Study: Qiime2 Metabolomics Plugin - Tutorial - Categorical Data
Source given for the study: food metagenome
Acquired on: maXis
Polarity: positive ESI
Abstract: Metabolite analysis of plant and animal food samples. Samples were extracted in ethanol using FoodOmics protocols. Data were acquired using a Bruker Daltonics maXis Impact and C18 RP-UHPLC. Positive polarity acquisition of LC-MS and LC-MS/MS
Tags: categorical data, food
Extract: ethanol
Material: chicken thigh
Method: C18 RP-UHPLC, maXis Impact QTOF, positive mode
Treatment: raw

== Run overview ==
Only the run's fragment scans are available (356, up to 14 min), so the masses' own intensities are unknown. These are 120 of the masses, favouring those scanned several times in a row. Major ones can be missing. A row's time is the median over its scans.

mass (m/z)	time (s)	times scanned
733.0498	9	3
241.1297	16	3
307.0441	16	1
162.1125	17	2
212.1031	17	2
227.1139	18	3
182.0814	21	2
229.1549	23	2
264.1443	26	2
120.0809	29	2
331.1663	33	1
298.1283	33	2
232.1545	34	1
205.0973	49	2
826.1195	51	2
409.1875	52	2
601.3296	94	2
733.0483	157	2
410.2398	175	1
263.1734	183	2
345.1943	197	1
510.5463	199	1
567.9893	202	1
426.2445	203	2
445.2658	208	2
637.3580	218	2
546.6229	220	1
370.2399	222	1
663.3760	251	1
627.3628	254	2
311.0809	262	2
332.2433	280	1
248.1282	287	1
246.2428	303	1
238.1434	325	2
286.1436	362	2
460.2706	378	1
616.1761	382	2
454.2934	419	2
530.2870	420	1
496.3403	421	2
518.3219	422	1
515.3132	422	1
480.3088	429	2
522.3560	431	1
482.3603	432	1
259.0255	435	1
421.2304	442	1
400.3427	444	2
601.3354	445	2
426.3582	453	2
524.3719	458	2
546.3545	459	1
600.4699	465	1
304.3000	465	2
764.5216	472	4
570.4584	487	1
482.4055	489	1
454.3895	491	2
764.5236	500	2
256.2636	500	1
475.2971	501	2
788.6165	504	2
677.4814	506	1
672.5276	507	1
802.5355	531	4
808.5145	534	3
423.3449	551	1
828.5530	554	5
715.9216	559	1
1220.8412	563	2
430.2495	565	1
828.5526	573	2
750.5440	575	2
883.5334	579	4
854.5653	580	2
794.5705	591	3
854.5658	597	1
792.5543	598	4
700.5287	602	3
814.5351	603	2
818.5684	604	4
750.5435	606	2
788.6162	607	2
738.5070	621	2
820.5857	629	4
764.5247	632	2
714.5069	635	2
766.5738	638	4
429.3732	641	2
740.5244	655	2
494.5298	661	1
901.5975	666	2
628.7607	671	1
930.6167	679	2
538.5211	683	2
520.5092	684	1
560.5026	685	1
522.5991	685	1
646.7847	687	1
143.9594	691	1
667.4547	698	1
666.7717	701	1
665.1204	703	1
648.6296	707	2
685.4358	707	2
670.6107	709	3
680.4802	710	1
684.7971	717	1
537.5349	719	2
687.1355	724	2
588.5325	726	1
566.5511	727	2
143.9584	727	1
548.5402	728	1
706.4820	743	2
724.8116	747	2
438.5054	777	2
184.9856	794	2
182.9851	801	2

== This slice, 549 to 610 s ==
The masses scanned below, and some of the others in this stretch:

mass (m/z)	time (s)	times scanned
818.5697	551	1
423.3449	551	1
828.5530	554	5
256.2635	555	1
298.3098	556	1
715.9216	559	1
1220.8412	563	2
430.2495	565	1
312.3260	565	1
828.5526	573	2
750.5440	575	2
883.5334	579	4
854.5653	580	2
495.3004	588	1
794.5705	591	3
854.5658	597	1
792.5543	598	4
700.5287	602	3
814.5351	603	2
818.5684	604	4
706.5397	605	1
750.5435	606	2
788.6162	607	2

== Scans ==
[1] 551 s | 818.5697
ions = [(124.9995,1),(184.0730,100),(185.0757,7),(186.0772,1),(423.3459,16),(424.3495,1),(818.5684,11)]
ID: Fragment formulas: 423.3459 C26H47O4+, 184.0730 C5H15NO4P+. The ion is C47H81NO8P+.

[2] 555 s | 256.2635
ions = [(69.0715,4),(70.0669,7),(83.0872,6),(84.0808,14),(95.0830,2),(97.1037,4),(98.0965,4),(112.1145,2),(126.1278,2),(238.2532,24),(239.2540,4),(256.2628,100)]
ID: Precursor loses H2O to 238.2532. Likely formula C16H33NO ([M+H]+, ion C16H34NO+). A better scan would help confirm this.

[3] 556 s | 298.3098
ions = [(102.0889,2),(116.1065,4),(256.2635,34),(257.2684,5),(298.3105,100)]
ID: Precursor loses C3H6 to 256.2635. Assigned ions: 256.2635 C16H34NO+, 116.1065 C6H14NO+. Likely formula C19H39NO ([M+H]+, ion C19H40NO+).
Structure candidates for C19H39NO [M+H]+, most likely first: Hexadecanoic acid propylamide, CCCCCCCCCCCCCCCC(=O)NCCC: 0.15; Palmitoylisopropylamide, CCCCCCCCCCCCCCCC(=O)NC(C)C: 0.09; none of these: 0.76

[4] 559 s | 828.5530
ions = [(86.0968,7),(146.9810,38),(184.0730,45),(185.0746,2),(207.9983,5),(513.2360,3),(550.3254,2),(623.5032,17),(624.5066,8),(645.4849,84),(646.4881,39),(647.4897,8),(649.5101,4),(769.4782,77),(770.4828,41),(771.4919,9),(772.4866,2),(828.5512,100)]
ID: Fragments: 769.4782 C43H71NaO8P+, 623.5032 C41H67O4+, 146.9810 C2H5NaO4P+. The ion is C46H80NNaO8P+. Class: Glycerophospholipids.

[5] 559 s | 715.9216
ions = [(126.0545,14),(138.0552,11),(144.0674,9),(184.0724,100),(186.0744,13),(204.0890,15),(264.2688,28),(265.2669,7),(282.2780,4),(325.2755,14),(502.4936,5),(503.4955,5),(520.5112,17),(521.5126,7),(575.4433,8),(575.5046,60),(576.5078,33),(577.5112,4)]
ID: By mass alone: 138.0552 C7H8NO2+, 126.0545 C6H8NO2+. Formula: undetermined. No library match.

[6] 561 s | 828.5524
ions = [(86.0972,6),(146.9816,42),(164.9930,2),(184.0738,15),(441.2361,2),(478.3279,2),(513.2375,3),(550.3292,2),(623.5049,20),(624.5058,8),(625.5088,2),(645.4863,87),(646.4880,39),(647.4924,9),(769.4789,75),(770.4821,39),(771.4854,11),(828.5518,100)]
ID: The ion is C46H80NNaO8P+. Class: Glycerophospholipids.

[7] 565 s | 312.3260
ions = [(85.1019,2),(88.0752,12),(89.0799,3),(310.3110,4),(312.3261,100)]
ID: Assigned product ions: 88.0752 C4H10NO+, 85.1019 C6H13+. The ion is C20H42NO+.

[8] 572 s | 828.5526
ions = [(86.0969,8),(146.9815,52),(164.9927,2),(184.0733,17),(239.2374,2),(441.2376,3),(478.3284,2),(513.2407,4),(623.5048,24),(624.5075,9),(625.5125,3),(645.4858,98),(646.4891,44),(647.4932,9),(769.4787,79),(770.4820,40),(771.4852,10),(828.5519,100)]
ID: Assigned ions: 769.4787 C43H71NaO8P+, 623.5048 C41H67O4+, 146.9815 C2H5NaO4P+, 86.0969 C5H12N+. The ion is C46H80NNaO8P+.

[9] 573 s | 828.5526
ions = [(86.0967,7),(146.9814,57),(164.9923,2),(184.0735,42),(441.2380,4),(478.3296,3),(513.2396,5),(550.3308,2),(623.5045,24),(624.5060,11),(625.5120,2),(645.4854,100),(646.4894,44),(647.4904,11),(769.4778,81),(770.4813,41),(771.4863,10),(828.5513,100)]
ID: Assigned product ions: 769.4778 C43H71NaO8P+, 623.5045 C41H67O4+, 146.9814 C2H5NaO4P+, 86.0967 C5H12N+. The ion is C46H80NNaO8P+. Class: Glycerophospholipids.

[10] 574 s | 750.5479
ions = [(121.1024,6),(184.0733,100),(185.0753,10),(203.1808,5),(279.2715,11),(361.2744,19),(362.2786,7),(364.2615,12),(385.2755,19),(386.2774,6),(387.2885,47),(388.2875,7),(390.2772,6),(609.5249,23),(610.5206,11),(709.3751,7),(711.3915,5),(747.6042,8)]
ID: Assigned product ions: 609.5249 C41H69O3+, 387.2885 C25H39O3+, 361.2744 C23H37O3+, 184.0733 C5H15NO4P+. The ion is C43H77NO7P+. Class: Glycerophospholipids.

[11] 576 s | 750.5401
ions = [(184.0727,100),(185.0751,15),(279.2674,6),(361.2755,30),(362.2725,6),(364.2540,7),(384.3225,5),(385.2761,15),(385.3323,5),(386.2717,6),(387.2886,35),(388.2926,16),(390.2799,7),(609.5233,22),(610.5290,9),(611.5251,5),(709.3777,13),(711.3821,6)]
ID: Fragment formulas: 390.2799 C27H36NO+, 387.2886 C25H39O3+, 184.0727 C5H15NO4P+. The ion is C43H77NO7P+. Class: Glycerophospholipids.

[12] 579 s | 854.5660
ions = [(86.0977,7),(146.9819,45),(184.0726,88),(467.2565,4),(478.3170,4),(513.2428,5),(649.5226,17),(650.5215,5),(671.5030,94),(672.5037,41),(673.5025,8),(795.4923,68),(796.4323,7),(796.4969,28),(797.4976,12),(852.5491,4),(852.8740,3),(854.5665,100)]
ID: The ion is C48H82NNaO8P+.

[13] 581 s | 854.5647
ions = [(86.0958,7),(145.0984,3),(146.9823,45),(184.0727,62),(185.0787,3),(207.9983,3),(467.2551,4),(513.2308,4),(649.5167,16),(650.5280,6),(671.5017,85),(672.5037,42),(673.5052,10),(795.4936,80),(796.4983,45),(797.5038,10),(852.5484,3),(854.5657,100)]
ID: Fragment formulas: 795.4936 C45H73NaO8P+, 146.9823 C2H5NaO4P+, 86.0958 C5H12N+. Likely formula C48H82NO8P ([M+Na]+, ion C48H82NNaO8P+). Class: Glycerophospholipids.

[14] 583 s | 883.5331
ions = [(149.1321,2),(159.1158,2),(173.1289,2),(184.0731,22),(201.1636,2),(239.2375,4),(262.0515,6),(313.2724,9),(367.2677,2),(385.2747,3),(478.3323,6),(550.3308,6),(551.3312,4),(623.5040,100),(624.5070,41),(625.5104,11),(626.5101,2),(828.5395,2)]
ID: Assigned ions: 623.5040 C41H67O4+, 239.2375 C16H31O+. Likely formula C47H79O13P ([M+H]+, ion C47H80O13P+). Class: Glycerophospholipids.

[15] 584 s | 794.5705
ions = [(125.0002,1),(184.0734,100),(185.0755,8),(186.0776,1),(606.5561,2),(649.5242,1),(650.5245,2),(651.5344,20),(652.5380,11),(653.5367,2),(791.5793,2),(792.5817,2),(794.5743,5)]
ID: The ion is C45H81NO8P+. Class: Glycerophospholipids.

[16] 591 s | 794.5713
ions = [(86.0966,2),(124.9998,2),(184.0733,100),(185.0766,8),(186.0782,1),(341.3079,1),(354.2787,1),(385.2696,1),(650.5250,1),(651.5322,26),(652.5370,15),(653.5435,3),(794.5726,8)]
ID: Fragment formulas: 651.5322 C36H76O7P+, 184.0733 C5H15NO4P+. The ion is C45H81NO8P+.

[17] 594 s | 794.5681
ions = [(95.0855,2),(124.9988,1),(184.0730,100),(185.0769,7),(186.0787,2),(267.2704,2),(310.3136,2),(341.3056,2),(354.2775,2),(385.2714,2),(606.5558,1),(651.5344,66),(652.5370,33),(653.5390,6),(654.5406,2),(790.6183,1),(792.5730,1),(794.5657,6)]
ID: The ion is C45H81NO8P+. Class: Glycerophospholipids.

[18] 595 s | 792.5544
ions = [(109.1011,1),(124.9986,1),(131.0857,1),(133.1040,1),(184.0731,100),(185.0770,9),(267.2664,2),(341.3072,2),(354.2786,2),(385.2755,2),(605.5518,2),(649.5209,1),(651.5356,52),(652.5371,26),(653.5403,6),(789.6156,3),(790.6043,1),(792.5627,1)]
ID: Peaks explained: 651.5356 C43H71O4+, 184.0731 C5H15NO4P+. The ion is C45H79NO8P+.

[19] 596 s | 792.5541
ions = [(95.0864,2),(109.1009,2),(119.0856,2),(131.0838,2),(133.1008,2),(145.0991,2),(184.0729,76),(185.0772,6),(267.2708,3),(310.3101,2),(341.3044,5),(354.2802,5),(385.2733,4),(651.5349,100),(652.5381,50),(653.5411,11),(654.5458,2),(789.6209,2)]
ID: The ion is C45H79NO8P+.

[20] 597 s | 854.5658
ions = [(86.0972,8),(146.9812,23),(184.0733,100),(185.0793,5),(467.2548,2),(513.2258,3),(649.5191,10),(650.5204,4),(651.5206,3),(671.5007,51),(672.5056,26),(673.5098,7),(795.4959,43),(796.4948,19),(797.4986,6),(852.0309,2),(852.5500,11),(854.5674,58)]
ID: Fragment formulas: 795.4959 C45H73NaO8P+, 649.5191 C43H69O4+, 146.9812 C2H5NaO4P+, 86.0972 C5H12N+. The ion is C48H82NNaO8P+. Class: Glycerophospholipids.

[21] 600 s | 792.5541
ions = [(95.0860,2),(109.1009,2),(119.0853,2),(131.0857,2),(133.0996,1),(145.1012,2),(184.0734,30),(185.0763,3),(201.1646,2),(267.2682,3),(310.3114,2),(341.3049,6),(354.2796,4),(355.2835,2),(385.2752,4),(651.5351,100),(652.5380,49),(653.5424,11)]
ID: Fragments: 651.5351 C43H71O4+, 341.3049 C21H41O3+, 184.0734 C5H15NO4P+. The ion is C45H79NO8P+.

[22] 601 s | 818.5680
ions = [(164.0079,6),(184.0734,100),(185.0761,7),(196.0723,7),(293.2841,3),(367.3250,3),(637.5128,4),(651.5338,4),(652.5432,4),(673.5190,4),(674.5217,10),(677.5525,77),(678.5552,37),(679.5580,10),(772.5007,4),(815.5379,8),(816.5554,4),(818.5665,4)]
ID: The ion is C47H81NO8P+. Class: Glycerophospholipids.

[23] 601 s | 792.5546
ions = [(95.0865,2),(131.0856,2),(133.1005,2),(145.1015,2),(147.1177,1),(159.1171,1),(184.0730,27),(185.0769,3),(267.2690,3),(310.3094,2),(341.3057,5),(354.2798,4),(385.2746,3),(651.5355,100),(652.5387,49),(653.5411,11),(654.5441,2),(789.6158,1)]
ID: The ion is C45H79NO8P+. Class: Glycerophospholipids.

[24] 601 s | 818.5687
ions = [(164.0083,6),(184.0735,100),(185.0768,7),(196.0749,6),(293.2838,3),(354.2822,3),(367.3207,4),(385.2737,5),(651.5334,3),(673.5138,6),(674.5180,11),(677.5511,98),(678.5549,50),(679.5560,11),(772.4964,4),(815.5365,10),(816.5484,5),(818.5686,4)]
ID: Peaks explained: 677.5511 C45H73O4+, 385.2737 C25H37O3+, 196.0749 C13H10NO+, 184.0735 C5H15NO4P+. The ion is C47H81NO8P+. Class: Glycerophospholipids.

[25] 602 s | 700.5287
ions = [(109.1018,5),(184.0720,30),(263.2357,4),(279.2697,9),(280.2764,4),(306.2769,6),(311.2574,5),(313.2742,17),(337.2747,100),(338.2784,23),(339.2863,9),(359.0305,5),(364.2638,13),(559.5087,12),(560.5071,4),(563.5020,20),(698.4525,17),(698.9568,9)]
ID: Fragments: 563.5020 C36H67O4+, 337.2747 C21H37O3+. The ion is C39H75NO7P+.

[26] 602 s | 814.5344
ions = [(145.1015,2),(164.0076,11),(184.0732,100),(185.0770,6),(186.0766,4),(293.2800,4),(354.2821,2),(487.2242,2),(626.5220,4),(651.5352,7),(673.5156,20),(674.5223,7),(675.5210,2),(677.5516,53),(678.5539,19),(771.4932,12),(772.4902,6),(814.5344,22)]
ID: Precursor loses C2H8NO4P to 673.5156. Assigned product ions: 771.4932 C43H73NaO8P+, 164.0076 C2H8NNaO4P+. Ion formula probably C45H78NNaO8P+.

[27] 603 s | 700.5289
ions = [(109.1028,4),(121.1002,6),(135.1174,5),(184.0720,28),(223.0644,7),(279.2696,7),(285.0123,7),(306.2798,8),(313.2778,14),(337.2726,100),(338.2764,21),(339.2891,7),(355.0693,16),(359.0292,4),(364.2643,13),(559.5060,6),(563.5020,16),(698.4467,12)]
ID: Fragments: 563.5020 C36H67O4+, 364.2643 C25H34NO+, 339.2891 C21H39O3+, 337.2726 C21H37O3+, 306.2798 C20H36NO+, 121.1002 C9H13+. The ion is C39H75NO7P+.

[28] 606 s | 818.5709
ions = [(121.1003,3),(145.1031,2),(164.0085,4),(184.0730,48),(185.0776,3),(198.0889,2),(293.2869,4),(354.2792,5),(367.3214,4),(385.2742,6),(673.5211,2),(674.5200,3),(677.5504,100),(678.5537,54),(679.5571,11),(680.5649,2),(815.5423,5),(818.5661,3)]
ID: Assigned product ions: 677.5504 C45H73O4+, 385.2742 C25H37O3+, 184.0730 C5H15NO4P+. The ion is C47H81NO8P+. Class: Glycerophospholipids.

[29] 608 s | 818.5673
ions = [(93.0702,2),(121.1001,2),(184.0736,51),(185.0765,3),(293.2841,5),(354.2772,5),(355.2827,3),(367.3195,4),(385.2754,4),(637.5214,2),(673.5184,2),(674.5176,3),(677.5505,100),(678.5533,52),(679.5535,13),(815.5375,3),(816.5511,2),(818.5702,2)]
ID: Peaks explained: 677.5505 C45H73O4+, 354.2772 C17H41NO4P+, 293.2841 C20H37O+, 184.0736 C5H15NO4P+. The ion is C47H81NO8P+. Class: Glycerophospholipids.

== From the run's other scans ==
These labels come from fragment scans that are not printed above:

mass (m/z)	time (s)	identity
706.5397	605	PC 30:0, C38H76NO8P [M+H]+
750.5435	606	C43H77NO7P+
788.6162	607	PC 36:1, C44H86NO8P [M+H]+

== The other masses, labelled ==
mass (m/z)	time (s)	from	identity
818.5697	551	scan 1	C47H81NO8P+
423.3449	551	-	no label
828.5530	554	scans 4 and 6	C46H80NNaO8P+
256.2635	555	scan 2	probably C16H33NO [M+H]+
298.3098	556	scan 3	probably C19H39NO [M+H]+
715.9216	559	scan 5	no label
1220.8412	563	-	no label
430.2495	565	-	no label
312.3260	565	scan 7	C20H42NO+
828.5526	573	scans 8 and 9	C46H80NNaO8P+
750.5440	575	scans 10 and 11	C43H77NO7P+
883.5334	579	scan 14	probably C47H79O13P [M+H]+
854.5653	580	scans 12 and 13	probably C48H82NO8P [M+Na]+
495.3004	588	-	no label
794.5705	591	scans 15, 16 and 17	C45H81NO8P+
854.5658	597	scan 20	C48H82NNaO8P+
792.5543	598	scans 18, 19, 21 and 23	C45H79NO8P+
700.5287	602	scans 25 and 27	C39H75NO7P+
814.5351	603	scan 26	tentatively C45H78NNaO8P+
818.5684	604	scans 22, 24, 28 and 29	C47H81NO8P+